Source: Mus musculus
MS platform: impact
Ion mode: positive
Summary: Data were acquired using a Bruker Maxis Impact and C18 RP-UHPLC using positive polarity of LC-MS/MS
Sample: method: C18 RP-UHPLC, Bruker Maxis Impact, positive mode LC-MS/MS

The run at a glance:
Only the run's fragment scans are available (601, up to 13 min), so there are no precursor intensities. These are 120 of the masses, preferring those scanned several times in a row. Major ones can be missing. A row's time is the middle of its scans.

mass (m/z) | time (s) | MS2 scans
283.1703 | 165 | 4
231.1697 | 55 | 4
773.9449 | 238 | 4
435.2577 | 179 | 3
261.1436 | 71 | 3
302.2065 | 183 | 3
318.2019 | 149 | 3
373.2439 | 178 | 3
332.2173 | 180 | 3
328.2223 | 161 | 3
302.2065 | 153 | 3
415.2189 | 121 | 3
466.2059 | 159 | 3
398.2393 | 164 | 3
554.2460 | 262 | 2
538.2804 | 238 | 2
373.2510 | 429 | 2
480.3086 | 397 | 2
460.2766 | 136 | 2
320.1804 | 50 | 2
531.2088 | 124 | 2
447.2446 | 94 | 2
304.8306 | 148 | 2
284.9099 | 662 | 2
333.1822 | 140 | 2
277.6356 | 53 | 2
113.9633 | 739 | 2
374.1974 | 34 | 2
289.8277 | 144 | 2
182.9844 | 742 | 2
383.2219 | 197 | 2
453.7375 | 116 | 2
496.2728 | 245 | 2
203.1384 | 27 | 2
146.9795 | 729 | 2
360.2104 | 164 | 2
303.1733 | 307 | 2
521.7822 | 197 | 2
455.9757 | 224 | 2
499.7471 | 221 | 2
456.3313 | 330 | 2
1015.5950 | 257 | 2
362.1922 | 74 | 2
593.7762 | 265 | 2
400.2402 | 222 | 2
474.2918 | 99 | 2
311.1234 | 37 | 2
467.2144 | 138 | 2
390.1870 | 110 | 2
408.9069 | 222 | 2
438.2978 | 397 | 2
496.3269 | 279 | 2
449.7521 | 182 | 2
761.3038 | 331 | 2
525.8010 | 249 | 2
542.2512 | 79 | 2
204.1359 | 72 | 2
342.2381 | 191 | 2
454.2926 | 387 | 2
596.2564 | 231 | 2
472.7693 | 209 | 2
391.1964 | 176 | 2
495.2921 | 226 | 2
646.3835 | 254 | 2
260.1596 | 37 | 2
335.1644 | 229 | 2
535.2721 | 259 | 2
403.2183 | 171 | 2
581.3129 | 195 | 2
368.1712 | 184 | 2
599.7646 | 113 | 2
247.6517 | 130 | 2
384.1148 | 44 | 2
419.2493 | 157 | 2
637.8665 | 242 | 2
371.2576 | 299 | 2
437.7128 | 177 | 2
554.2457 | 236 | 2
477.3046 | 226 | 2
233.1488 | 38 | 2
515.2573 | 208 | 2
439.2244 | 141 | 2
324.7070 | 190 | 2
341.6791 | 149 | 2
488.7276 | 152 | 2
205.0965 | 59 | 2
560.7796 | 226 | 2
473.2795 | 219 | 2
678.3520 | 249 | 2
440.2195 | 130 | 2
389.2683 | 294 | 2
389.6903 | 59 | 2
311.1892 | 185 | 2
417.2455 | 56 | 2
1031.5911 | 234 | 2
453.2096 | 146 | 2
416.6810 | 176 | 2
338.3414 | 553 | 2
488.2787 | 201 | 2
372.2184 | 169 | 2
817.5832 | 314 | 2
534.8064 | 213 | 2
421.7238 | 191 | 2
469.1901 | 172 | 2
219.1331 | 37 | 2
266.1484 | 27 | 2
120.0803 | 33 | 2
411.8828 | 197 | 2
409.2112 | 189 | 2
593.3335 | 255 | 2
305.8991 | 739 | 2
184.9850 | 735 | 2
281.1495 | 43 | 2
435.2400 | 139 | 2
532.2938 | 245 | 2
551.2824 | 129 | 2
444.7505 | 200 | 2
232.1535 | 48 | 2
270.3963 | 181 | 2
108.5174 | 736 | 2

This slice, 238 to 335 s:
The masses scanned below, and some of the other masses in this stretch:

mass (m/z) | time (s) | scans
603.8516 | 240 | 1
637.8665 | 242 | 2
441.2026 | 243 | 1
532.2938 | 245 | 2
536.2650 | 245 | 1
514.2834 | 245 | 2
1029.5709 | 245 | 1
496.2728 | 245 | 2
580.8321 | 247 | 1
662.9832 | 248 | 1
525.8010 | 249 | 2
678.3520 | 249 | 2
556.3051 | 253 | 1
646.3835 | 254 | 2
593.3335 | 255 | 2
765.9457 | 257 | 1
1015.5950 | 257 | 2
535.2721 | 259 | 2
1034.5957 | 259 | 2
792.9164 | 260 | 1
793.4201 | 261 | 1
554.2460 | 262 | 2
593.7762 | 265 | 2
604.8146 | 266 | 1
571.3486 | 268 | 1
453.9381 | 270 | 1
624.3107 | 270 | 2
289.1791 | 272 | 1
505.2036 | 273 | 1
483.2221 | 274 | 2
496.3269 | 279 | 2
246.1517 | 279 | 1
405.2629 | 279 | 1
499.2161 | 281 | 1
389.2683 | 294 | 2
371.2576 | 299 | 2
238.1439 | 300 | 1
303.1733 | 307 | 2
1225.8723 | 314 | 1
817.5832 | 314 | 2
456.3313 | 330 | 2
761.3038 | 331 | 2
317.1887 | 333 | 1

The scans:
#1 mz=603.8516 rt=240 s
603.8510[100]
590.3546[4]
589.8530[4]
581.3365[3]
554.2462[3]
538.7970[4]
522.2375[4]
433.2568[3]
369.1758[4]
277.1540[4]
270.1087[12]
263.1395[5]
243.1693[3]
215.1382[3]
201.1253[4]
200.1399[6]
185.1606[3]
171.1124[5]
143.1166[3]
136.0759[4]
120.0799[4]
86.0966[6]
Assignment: Fragments with one fitting formula: 136.0759 C8H10NO+, 86.0966 C5H12N+. Formula: undetermined. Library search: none.

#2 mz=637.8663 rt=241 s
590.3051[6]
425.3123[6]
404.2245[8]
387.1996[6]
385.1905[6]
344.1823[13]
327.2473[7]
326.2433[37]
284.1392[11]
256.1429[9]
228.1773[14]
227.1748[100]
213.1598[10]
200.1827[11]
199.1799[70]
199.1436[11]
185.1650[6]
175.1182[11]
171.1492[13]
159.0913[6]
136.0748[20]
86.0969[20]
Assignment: Fragments with one fitting formula: 171.1492 C9H19N2O+, 159.0913 C10H11N2+, 86.0969 C5H12N+. Formula: undetermined. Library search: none.

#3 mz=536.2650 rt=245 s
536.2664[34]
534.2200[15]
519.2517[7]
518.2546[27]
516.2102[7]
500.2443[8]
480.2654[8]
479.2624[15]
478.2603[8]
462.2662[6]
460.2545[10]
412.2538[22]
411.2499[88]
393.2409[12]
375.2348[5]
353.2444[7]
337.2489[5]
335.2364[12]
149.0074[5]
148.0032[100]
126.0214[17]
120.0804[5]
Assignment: Tentatively CC(CCC(=O)NCCS(=O)(=O)O)C1CCC2C3C(O)CC4CC(O)CCC4(C)C3CC(=O)C12C or a related isomer (C26H43NO7S, [M+Na]+). Likely class: Steroids and steroid derivatives.
Fragment ions: 536.2664: C26H43NNaO7S+ (precursor); 518.2546: C26H41NNaO6S+ (H2O lost); 462.2662: C26H40NO4S+; 411.2499: C24H36NaO4+; 393.2409: C21H38NaO3S+; 337.2489: C22H34NaO+; 126.0214: C2H8NO3S+

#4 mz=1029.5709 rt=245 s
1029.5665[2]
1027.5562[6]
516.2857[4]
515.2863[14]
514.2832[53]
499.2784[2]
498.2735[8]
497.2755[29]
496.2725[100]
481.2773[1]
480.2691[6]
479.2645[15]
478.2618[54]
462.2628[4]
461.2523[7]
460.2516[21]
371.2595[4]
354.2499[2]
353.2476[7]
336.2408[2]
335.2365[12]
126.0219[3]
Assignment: Ion formula probably C52H87N2O14S2+. The selected precursor is its M+2 isotope peak.

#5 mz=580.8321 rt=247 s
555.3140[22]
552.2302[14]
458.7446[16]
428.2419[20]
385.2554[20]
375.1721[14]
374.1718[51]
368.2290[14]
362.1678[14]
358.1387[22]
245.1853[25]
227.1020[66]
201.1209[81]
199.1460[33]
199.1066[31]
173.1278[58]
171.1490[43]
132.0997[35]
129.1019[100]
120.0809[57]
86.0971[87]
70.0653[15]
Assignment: Fragments with one fitting formula: 171.1490 C9H19N2O+, 70.0653 C4H8N+. Formula: undetermined. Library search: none.

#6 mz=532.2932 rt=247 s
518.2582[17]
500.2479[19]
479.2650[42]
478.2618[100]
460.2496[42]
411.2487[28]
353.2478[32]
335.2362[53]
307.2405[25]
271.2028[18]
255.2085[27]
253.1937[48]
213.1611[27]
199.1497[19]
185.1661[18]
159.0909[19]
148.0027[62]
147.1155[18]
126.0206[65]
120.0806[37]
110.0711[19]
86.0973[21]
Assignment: C26H46NO8S+; most likely C26H45NO8S as [M+H]+. No structure assigned. Likely class: Steroids and steroid derivatives.
Possible structures for C26H45NO8S [M+H]+ (probability): CC(CCC(=O)NCCS(=O)(=O)O)C1CCC2(O)C3C(O)CC4CC(O)CC(O)C4(C)C3CCC12C (16%); CC(CCC(=O)NCCS(=O)(=O)O)C1CCC2C3C(O)CC4C(O)C(O)CCC4(C)C3CC(O)C12C (8%); CCC12CCC(O)CC1C(O)C(O)C1C3CCC(C(C)CCC(=O)NCCS(=O)(=O)O)C3C(O)CC12 (6%); other (70%)
Fragment ions: 478.2618: C26H40NO5S+ (3 H2O lost); 460.2496: C26H38NO4S+; 335.2362: C24H31O+; 307.2405: C23H31+; 255.2085: C19H27+; 253.1937: C19H25+; 199.1497: C12H23S+; 126.0206: C2H8NO3S+

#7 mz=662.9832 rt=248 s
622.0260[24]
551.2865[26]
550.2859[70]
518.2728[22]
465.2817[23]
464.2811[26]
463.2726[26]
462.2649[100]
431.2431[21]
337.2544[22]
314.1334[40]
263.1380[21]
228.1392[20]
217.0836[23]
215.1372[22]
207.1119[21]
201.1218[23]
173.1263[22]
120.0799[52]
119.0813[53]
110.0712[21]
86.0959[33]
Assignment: Fragments with one fitting formula: 119.0813 C4H11N2O2+, 86.0959 C5H12N+. Formula: undetermined. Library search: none.

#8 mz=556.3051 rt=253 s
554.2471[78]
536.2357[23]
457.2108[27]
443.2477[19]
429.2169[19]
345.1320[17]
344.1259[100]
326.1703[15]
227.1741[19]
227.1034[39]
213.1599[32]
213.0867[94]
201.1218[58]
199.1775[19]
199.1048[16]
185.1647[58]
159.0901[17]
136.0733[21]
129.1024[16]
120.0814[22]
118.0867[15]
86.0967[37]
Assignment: Fragments with one fitting formula: 118.0867 C5H12NO2+, 86.0967 C5H12N+. Formula: undetermined. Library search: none.

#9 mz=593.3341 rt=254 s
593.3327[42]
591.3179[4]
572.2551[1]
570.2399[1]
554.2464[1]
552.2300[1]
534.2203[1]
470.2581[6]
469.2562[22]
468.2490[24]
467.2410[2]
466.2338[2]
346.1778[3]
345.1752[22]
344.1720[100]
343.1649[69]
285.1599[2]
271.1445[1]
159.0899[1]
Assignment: C33H45N4O6+; most likely C33H44N4O6 as [M+H]+. No structure assigned. Likely class: Tetrapyrroles and derivatives.
Possible structures for C33H44N4O6 [M+H]+ (probability): CCC1=C(C)C(=O)NC1CC1=NC(=Cc2[nH]c(CC3NC(=O)C(CC)C3C)c(C)c2CCC(=O)O)C(CCC(=O)O)=C1C (in silico) (12%); CCC=C(C)C(Cc1[nH]c(C=C2N=C(CC3NC(=O)C(C)=C3CC)C(C)=C2CCC(=O)O)c(CCC(=O)O)c1C)NC=O (4%); other (84%)
Fragment ions: 593.3327: C33H45N4O6+ (precursor); 469.2562: C28H37O6+; 344.1720: C19H24N2O4+•; 343.1649: C19H23N2O4+

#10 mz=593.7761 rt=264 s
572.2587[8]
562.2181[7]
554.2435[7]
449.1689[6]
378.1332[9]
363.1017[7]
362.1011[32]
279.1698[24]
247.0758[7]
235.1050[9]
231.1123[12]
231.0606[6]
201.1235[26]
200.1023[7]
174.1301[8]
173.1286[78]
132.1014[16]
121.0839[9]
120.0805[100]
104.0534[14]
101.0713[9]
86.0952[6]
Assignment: Fragments with one fitting formula: 101.0713 C4H9N2O+. Formula: undetermined. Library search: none.

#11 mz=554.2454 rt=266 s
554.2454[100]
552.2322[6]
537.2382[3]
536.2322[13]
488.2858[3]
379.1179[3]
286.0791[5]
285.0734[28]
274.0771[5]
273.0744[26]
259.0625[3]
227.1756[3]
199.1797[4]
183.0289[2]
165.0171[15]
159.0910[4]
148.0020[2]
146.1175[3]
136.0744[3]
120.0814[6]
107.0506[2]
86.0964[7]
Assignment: Neutral losses: H2O to 536.2322. Fragments with one fitting formula: 159.0910 C10H11N2+, 146.1175 C7H16NO2+, 86.0964 C5H12N+. Formula: undetermined. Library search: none.

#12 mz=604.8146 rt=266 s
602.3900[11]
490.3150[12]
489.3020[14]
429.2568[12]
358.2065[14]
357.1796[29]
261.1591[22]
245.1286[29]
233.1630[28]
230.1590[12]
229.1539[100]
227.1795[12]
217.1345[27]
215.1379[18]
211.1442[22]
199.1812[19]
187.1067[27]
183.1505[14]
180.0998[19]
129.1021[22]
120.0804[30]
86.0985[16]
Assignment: Formula: undetermined. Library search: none.

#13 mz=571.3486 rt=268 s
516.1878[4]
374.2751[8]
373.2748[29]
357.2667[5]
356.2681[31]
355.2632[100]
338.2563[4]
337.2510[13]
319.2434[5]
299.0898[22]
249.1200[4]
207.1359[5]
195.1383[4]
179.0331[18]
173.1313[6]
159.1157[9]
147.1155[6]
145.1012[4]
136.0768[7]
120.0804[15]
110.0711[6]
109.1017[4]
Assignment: Fragments with one fitting formula: 173.1313 C13H17+, 159.1157 C12H15+. Ranked ion formulas (unconfirmed): C31H47N4O6+, score 0.09. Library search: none.

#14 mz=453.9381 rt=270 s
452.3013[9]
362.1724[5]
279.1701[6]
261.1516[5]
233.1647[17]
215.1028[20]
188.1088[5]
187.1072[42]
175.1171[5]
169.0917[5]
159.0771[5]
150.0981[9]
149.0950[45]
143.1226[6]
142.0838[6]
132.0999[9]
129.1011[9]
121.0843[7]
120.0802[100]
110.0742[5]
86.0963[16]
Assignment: Fragments with one fitting formula: 86.0963 C5H12N+. Formula: undetermined. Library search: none.

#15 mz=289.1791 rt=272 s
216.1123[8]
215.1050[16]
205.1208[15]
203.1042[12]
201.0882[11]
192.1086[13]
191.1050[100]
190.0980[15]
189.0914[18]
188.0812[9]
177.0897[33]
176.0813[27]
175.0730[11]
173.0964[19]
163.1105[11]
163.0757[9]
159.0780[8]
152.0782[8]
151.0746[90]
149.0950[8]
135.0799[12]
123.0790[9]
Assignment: C18H25O3+; most likely C18H24O3 as [M+H]+. No structure assigned.
Fragment ions: 215.1050: C14H15O2+ (C4H10O lost); 205.1208: C13H17O2+ (C5H8O lost); 191.1050: C12H15O2+ (C6H10O lost); 190.0980: C12H14O2+•; 177.0897: C11H13O2+; 173.0964: C12H13O+; 163.1105: C11H15O+; 163.0757: C10H11O2+; 151.0746: C9H11O2+; 149.0950: C10H13O+; 135.0799: C9H11O+

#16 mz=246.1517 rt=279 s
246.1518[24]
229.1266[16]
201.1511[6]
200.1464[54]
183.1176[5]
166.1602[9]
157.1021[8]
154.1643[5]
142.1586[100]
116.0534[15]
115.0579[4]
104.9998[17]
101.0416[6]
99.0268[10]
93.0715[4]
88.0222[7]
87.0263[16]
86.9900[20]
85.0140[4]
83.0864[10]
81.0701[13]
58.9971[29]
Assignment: Tentatively 2-octyl-1,3-thiazolidine-4-carboxylic acid, CCCCCCCCC1NC(C(=O)O)CS1 (C12H23NO2S, [M+H]+). Likely class: Carboxylic acids and derivatives.
Possible structures for C12H23NO2S [M+H]+ (probability): 2-octyl-1,3-thiazolidine-4-carboxylic acid, CCCCCCCCC1NC(C(=O)O)CS1 (61%); CCCCCC=CCCNC(CS)C(=O)O (in silico) (3%); other (36%)
Fragment ions: 246.1518: C12H24NO2S+ (precursor); 200.1464: C11H22NS+ (CH2O2 lost); 142.1586: C9H20N+; 116.0534: C5H10NS+; 104.9998: C3H5O2S+; 101.0416: C5H9S+; 99.0268: C5H7S+; 88.0222: C3H6NS+; 87.0263: C4H7S+; 86.9900: C3H3OS+; 81.0701: C6H9+

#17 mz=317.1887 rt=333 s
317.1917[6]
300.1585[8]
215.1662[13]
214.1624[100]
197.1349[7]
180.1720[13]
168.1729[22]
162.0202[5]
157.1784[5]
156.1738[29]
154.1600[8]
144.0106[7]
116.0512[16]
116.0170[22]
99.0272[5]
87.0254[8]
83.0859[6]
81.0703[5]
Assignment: C15H29N2O3S+; most likely C15H28N2O3S as [M+H]+. No structure assigned. Likely class: Carboxylic acids and derivatives.
Possible structures for C15H28N2O3S [M+H]+ (probability): CCCCCCCCCC1NC(C(=O)NCC(=O)O)CS1 (in silico) (18%); CCCCCCCCC=CNC(CS)C(=O)NCC(=O)O (in silico) (3%); other (79%)
Fragment ions: 317.1917: C15H29N2O3S+ (precursor); 214.1624: C12H24NS+; 197.1349: C12H21S+; 156.1738: C10H22N+; 144.0106: C5H6NO2S+; 116.0170: C4H6NOS+; 87.0254: C4H7S+; 83.0859: C6H11+; 81.0703: C6H9+

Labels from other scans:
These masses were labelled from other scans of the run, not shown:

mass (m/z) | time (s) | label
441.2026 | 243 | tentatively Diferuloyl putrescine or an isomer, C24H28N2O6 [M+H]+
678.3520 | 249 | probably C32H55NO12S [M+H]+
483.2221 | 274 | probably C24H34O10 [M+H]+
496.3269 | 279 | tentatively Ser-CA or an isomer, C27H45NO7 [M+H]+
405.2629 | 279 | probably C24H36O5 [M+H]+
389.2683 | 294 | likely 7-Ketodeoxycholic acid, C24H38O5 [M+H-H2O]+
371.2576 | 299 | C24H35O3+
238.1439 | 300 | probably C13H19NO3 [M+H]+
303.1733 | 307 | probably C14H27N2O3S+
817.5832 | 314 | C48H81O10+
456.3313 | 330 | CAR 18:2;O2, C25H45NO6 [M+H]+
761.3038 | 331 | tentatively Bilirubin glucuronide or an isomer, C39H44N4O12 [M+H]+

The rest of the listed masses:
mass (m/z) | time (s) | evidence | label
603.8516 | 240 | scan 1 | unassigned
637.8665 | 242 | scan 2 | unassigned
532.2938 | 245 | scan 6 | probably C26H45NO8S [M+H]+
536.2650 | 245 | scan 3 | tentatively CC(CCC(=O)NCCS(=O)(=O)O)C1CCC2C3C(O)CC4CC(O)CCC4(C)C3CC(=O)C12C or an isomer, C26H43NO7S [M+Na]+
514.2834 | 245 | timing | probably [M+H]+ of the molecule that gives 536.2650 (C26H43NO7S)
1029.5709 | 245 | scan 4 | perhaps an isotope peak of C52H87N2O14S2+
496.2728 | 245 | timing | probably [M+H-H2O]+ of the molecule that gives 536.2650 (C26H43NO7S)
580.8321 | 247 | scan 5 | unassigned
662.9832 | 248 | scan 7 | unassigned
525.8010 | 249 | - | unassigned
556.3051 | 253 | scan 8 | unassigned
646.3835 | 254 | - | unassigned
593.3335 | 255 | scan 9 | probably C33H44N4O6 [M+H]+
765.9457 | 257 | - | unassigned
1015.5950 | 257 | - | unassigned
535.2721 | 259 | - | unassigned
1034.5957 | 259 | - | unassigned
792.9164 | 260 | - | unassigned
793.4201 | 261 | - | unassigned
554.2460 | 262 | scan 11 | unassigned
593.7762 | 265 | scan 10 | unassigned
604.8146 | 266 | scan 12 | unassigned
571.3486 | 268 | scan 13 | unassigned
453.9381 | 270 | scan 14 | unassigned
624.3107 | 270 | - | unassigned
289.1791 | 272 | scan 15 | probably C18H24O3 [M+H]+
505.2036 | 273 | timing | probably [M+Na]+ of the molecule that gives 483.2221 (C24H34O10)
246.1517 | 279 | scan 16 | tentatively 2-octyl-1,3-thiazolidine-4-carboxylic acid, C12H23NO2S [M+H]+
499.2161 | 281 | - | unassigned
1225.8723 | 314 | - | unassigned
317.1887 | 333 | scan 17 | probably C15H28N2O3S [M+H]+

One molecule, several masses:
- At 245 s, 3 masses probably come from one molecule, tentatively CC(CCC(=O)NCCS(=O)(=O)O)C1CCC2C3C(O)CC4CC(O)CCC4(C)C3CC(=O)C12C or an isomer (C26H43NO7S): 536.2650 [M+Na]+, 514.2834 [M+H]+ and 496.2728 [M+H-H2O]+.
- At 274 s, 2 masses probably come from one molecule, C24H34O10: 483.2221 [M+H]+ and 505.2036 [M+Na]+.